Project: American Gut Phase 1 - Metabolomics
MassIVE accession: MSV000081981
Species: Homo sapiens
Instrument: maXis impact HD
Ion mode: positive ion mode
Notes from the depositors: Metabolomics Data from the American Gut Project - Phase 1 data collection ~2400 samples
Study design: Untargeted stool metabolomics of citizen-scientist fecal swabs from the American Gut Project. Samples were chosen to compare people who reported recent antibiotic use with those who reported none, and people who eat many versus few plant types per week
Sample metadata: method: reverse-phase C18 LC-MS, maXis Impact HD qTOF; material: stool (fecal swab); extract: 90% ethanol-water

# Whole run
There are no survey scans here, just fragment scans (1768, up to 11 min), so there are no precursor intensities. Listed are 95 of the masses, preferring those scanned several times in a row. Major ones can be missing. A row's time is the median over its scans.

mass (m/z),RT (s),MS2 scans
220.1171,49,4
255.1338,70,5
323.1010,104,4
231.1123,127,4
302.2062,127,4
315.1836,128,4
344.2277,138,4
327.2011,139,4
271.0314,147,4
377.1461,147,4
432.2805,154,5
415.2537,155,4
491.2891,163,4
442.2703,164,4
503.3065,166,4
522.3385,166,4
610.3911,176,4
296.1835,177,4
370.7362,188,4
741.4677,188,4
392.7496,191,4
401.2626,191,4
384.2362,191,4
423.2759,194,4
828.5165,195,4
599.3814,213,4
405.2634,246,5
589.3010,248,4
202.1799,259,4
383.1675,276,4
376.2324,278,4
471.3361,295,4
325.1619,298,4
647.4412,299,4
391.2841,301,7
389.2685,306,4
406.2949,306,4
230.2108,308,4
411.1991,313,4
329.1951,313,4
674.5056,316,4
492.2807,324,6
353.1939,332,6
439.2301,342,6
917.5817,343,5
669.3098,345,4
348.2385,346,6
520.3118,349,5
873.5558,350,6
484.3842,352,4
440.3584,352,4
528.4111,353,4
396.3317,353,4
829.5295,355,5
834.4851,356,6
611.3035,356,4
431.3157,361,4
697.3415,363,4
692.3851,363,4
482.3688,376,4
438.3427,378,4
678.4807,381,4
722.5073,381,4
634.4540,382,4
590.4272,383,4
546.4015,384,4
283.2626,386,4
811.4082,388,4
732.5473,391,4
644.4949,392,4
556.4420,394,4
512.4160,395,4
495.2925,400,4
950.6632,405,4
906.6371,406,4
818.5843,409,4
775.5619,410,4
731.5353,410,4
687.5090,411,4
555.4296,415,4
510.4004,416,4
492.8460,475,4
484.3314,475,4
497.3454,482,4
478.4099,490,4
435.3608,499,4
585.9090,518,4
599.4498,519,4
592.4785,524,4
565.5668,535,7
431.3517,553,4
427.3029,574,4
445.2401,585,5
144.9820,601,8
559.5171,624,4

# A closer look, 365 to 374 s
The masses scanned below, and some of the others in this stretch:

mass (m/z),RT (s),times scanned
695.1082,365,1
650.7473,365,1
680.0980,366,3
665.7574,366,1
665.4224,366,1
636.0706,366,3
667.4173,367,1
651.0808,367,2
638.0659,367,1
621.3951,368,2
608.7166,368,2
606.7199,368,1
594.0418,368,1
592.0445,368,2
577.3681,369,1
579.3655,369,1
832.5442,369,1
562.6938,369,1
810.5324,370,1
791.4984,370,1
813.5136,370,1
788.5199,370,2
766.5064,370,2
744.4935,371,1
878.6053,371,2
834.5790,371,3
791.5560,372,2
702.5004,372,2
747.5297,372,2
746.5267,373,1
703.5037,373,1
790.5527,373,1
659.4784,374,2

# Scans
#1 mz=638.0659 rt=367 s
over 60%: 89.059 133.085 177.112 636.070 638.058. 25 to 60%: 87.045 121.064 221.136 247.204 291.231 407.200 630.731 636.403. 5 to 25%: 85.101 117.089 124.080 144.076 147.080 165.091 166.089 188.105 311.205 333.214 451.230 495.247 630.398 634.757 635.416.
Fragments with one fitting formula: 144.076 C5H10N3O2+, 89.059 C4H9O2+, 87.045 C4H7O2+, 85.101 C6H13+. Often a marker: 89.059 (polyethylene glycol unit); isomers are possible.

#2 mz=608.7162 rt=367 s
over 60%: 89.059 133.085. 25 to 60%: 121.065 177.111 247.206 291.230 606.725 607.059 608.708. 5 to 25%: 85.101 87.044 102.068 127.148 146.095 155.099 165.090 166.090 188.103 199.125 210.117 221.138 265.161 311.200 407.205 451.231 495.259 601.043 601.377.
Fragments with one fitting formula: 127.148 C9H19+, 121.065 C8H9O+, 89.059 C4H9O2+, 87.044 C4H7O2+, 85.101 C6H13+. Often a marker: 89.059 (polyethylene glycol unit); isomers are possible.

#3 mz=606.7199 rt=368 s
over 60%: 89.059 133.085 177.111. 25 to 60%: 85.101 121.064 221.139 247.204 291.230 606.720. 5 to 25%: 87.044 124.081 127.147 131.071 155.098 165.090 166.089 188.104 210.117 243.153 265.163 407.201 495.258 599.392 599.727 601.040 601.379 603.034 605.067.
Fragments with one fitting formula: 131.071 C6H11O3+, 89.059 C4H9O2+, 87.044 C4H7O2+, 85.101 C6H13+. Often a marker: 89.059 (polyethylene glycol unit); isomers are possible.

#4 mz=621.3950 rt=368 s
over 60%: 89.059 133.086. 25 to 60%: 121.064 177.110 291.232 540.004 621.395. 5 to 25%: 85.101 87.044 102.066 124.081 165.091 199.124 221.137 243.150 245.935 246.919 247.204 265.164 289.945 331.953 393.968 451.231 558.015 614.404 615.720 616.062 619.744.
Fragments with one fitting formula: 89.059 C4H9O2+, 87.044 C4H7O2+, 85.101 C6H13+. Often a marker: 89.059 (polyethylene glycol unit); isomers are possible.

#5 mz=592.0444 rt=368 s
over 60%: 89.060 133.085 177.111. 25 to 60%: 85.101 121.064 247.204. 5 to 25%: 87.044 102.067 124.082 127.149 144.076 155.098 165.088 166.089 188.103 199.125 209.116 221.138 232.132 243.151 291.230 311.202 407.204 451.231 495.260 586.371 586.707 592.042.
Fragments with one fitting formula: 89.060 C4H9O2+, 87.044 C4H7O2+, 85.101 C6H13+. Often a marker: 89.060 (polyethylene glycol unit); isomers are possible.

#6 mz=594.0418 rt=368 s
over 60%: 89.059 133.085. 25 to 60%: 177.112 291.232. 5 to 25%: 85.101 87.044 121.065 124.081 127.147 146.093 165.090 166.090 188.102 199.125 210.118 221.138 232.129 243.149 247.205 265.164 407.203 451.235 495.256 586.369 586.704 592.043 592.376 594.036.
Fragments with one fitting formula: 127.147 C9H19+, 121.065 C8H9O+, 89.059 C4H9O2+, 87.044 C4H7O2+, 85.101 C6H13+. Often a marker: 89.059 (polyethylene glycol unit); isomers are possible.

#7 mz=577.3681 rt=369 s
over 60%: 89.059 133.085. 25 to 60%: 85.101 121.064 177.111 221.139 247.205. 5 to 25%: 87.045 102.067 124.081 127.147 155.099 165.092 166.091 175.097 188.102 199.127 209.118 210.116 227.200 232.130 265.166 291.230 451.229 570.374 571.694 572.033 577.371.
C28H58KO9+; most likely C28H58O9 as [M+K]+. No structure assigned. A better scan would help confirm this. Estimated probability 0.79.
Ranked candidates for C28H58O9 [M+K]+: 33% Octaethylene glycol monododecyl ether, CCCCCCCCCCCCOCCOCCOCCOCCOCCOCCOCCOCCO | 67% other

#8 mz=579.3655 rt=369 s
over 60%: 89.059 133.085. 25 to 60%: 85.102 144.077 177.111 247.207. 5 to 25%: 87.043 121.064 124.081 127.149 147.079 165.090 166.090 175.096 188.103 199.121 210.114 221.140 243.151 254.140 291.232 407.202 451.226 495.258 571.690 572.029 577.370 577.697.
Fragments with one fitting formula: 127.149 C9H19+, 89.059 C4H9O2+, 87.043 C4H7O2+, 85.102 C6H13+. Often a marker: 89.059 (polyethylene glycol unit); isomers are possible.

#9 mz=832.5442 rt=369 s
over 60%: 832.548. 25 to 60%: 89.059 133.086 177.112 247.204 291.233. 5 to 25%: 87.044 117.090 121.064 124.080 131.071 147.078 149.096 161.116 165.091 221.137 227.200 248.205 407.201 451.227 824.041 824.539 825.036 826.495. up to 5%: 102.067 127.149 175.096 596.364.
Fragments with one fitting formula: 131.071 C6H11O3+, 127.149 C9H19+, 89.059 C4H9O2+, 87.044 C4H7O2+. Often a marker: 89.059 (polyethylene glycol unit); isomers are possible.

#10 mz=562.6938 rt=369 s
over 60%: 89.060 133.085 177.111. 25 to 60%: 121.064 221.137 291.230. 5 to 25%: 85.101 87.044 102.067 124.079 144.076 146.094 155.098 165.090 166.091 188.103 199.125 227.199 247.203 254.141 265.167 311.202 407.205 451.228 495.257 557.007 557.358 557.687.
Fragments with one fitting formula: 144.076 C5H10N3O2+, 89.060 C4H9O2+, 87.044 C4H7O2+, 85.101 C6H13+. Often a marker: 89.060 (polyethylene glycol unit); isomers are possible.

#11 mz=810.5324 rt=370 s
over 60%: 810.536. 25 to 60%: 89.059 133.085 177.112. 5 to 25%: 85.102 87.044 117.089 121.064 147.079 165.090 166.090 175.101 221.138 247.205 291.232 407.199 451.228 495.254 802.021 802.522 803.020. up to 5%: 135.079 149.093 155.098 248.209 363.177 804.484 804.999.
Fragments with one fitting formula: 89.059 C4H9O2+, 87.044 C4H7O2+, 85.102 C6H13+. Often a marker: 89.059 (polyethylene glycol unit); isomers are possible.

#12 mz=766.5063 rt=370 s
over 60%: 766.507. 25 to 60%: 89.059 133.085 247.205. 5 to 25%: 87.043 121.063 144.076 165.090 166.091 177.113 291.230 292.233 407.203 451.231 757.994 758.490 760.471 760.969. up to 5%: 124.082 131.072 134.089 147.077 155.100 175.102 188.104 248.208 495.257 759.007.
Fragments with one fitting formula: 144.076 C5H10N3O2+, 89.059 C4H9O2+, 87.043 C4H7O2+. Often a marker: 89.059 (polyethylene glycol unit); isomers are possible.

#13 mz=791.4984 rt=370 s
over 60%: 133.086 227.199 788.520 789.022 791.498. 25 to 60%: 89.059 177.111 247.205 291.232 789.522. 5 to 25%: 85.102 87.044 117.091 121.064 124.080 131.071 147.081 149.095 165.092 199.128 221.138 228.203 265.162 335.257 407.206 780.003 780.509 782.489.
Fragments with one fitting formula: 131.071 C6H11O3+, 89.059 C4H9O2+, 87.044 C4H7O2+. Often a marker: 89.059 (polyethylene glycol unit); isomers are possible.

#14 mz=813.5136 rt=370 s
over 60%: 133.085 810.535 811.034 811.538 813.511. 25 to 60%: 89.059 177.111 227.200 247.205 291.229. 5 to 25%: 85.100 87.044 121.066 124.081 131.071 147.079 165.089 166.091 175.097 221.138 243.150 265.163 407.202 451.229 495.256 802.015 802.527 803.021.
Fragments with one fitting formula: 89.059 C4H9O2+, 87.044 C4H7O2+, 85.100 C6H13+. Often a marker: 89.059 (polyethylene glycol unit); isomers are possible.

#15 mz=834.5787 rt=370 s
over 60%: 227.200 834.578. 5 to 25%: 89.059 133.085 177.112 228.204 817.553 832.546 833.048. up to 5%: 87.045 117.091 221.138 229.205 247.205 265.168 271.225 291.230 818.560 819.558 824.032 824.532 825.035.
[M+NH4]+ of C40H80O16; probably CCCCCCCCCCCC(=O)OCCOCCOCCOCCOCCOCCOCCOCCOCCOCCOCCOCCOCCOCCO or a near isomer. Estimated probability 0.76. Likely class: Fatty Acyls.

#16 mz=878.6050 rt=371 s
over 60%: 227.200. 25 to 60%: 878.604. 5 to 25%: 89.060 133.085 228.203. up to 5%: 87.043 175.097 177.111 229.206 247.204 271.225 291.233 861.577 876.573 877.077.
Assigned product ions: 227.200 C14H27O2+, 89.060 C4H9O2+. [M+NH4]+ of C42H84O17; probably CCCCCCCCCCCC(=O)OCCOCCOCCOCCOCCOCCOCCOCCOCCOCCOCCOCCOCCOCCOCCO or a near isomer. Estimated probability 0.76. Likely class: Fatty Acyls.

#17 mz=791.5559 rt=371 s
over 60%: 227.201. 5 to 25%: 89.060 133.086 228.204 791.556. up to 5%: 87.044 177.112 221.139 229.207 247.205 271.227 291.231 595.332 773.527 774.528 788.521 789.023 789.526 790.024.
[M+NH4]+ of C38H76O15; a weak lead is CCCCCCCCCCCC(=O)OCCOCCOCCOCCOCCOCCOCCOCCOCCOCCOCCOCCOCCO or something close to it. What was isolated is the M+1 isotope of that ion. Estimated probability 0.64.

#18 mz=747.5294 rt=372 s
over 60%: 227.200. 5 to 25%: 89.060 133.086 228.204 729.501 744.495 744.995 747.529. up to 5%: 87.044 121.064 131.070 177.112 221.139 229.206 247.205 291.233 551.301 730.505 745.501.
[M+NH4]+ of C36H72O14; a weak lead is CCCCCCCCCCCC(=O)OCCOCCOCCOCCOCCOCCOCCOCCOCCOCCOCCOCCO or something close to it. What was isolated is the M+1 isotope of that ion. Estimated probability 0.58.

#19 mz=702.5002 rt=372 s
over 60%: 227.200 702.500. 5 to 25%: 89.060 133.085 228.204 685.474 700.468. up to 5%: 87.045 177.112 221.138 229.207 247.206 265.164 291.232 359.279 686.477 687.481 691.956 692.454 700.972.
Mass differences fit NH3 to 685.474. Fragment formulas: 685.474 C34H69O13+, 227.200 C14H27O2+, 89.060 C4H9O2+. [M+NH4]+ of C34H68O13; probably CCCCCCCCCCCC(=O)OCCOCCOCCOCCOCCOCCOCCOCCOCCOCCOCCO or a near isomer. Estimated probability 0.75. Likely class: Fatty Acyls.

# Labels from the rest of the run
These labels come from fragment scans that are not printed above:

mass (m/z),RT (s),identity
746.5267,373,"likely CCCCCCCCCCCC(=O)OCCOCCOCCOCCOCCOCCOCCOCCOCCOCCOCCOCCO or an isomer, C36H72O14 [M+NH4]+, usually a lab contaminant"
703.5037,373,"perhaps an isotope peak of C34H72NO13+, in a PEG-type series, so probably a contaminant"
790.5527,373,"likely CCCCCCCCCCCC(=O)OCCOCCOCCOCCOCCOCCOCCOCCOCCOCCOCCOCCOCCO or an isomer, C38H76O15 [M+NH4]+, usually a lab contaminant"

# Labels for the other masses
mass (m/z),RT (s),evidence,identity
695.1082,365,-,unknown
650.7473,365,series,"probably a PEG-type polymer or detergent, in a series with steps of C2H4O"
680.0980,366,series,"probably a PEG-type polymer or detergent, in a series with steps of C2H4O"
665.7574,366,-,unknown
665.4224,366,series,"probably a PEG-type polymer or detergent, in a series with steps of C2H4O"
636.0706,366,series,"probably a PEG-type polymer or detergent, in a series with steps of C2H4O"
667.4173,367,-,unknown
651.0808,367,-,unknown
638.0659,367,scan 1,unknown
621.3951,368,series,"probably a PEG-type polymer or detergent, in a series with steps of C2H4O"
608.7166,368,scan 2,unknown
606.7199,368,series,"probably a PEG-type polymer or detergent, in a series with steps of C2H4O"
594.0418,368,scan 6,unknown
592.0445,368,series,"probably a PEG-type polymer or detergent, in a series with steps of C2H4O"
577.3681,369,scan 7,"probably C28H58O9 [M+K]+, in a PEG-type series, so probably a contaminant"
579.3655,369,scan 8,unknown
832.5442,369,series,"probably a PEG-type polymer or detergent, in a series with steps of C2H4O"
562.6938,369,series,"probably a PEG-type polymer or detergent, in a series with steps of C2H4O"
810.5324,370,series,"probably a PEG-type polymer or detergent, in a series with steps of C2H4O"
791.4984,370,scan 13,unknown
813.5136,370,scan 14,unknown
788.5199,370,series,"probably a PEG-type polymer or detergent, in a series with steps of C2H4O"
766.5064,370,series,"probably a PEG-type polymer or detergent, in a series with steps of C2H4O"
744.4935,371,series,"probably a PEG-type polymer or detergent, in a series with steps of C2H4O"
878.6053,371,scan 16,"likely CCCCCCCCCCCC(=O)OCCOCCOCCOCCOCCOCCOCCOCCOCCOCCOCCOCCOCCOCCOCCO or an isomer, C42H84O17 [M+NH4]+, usually a lab contaminant"
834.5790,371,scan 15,"likely CCCCCCCCCCCC(=O)OCCOCCOCCOCCOCCOCCOCCOCCOCCOCCOCCOCCOCCOCCO or an isomer, C40H80O16 [M+NH4]+, usually a lab contaminant"
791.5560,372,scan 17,"perhaps an isotope peak of C38H80NO15+, in a PEG-type series, so probably a contaminant"
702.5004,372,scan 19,"likely CCCCCCCCCCCC(=O)OCCOCCOCCOCCOCCOCCOCCOCCOCCOCCOCCO or an isomer, C34H68O13 [M+NH4]+, usually a lab contaminant"
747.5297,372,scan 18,"perhaps an isotope peak of C36H76NO14+, in a PEG-type series, so probably a contaminant"
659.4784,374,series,"probably a PEG-type polymer or detergent, in a series with steps of C2H4O"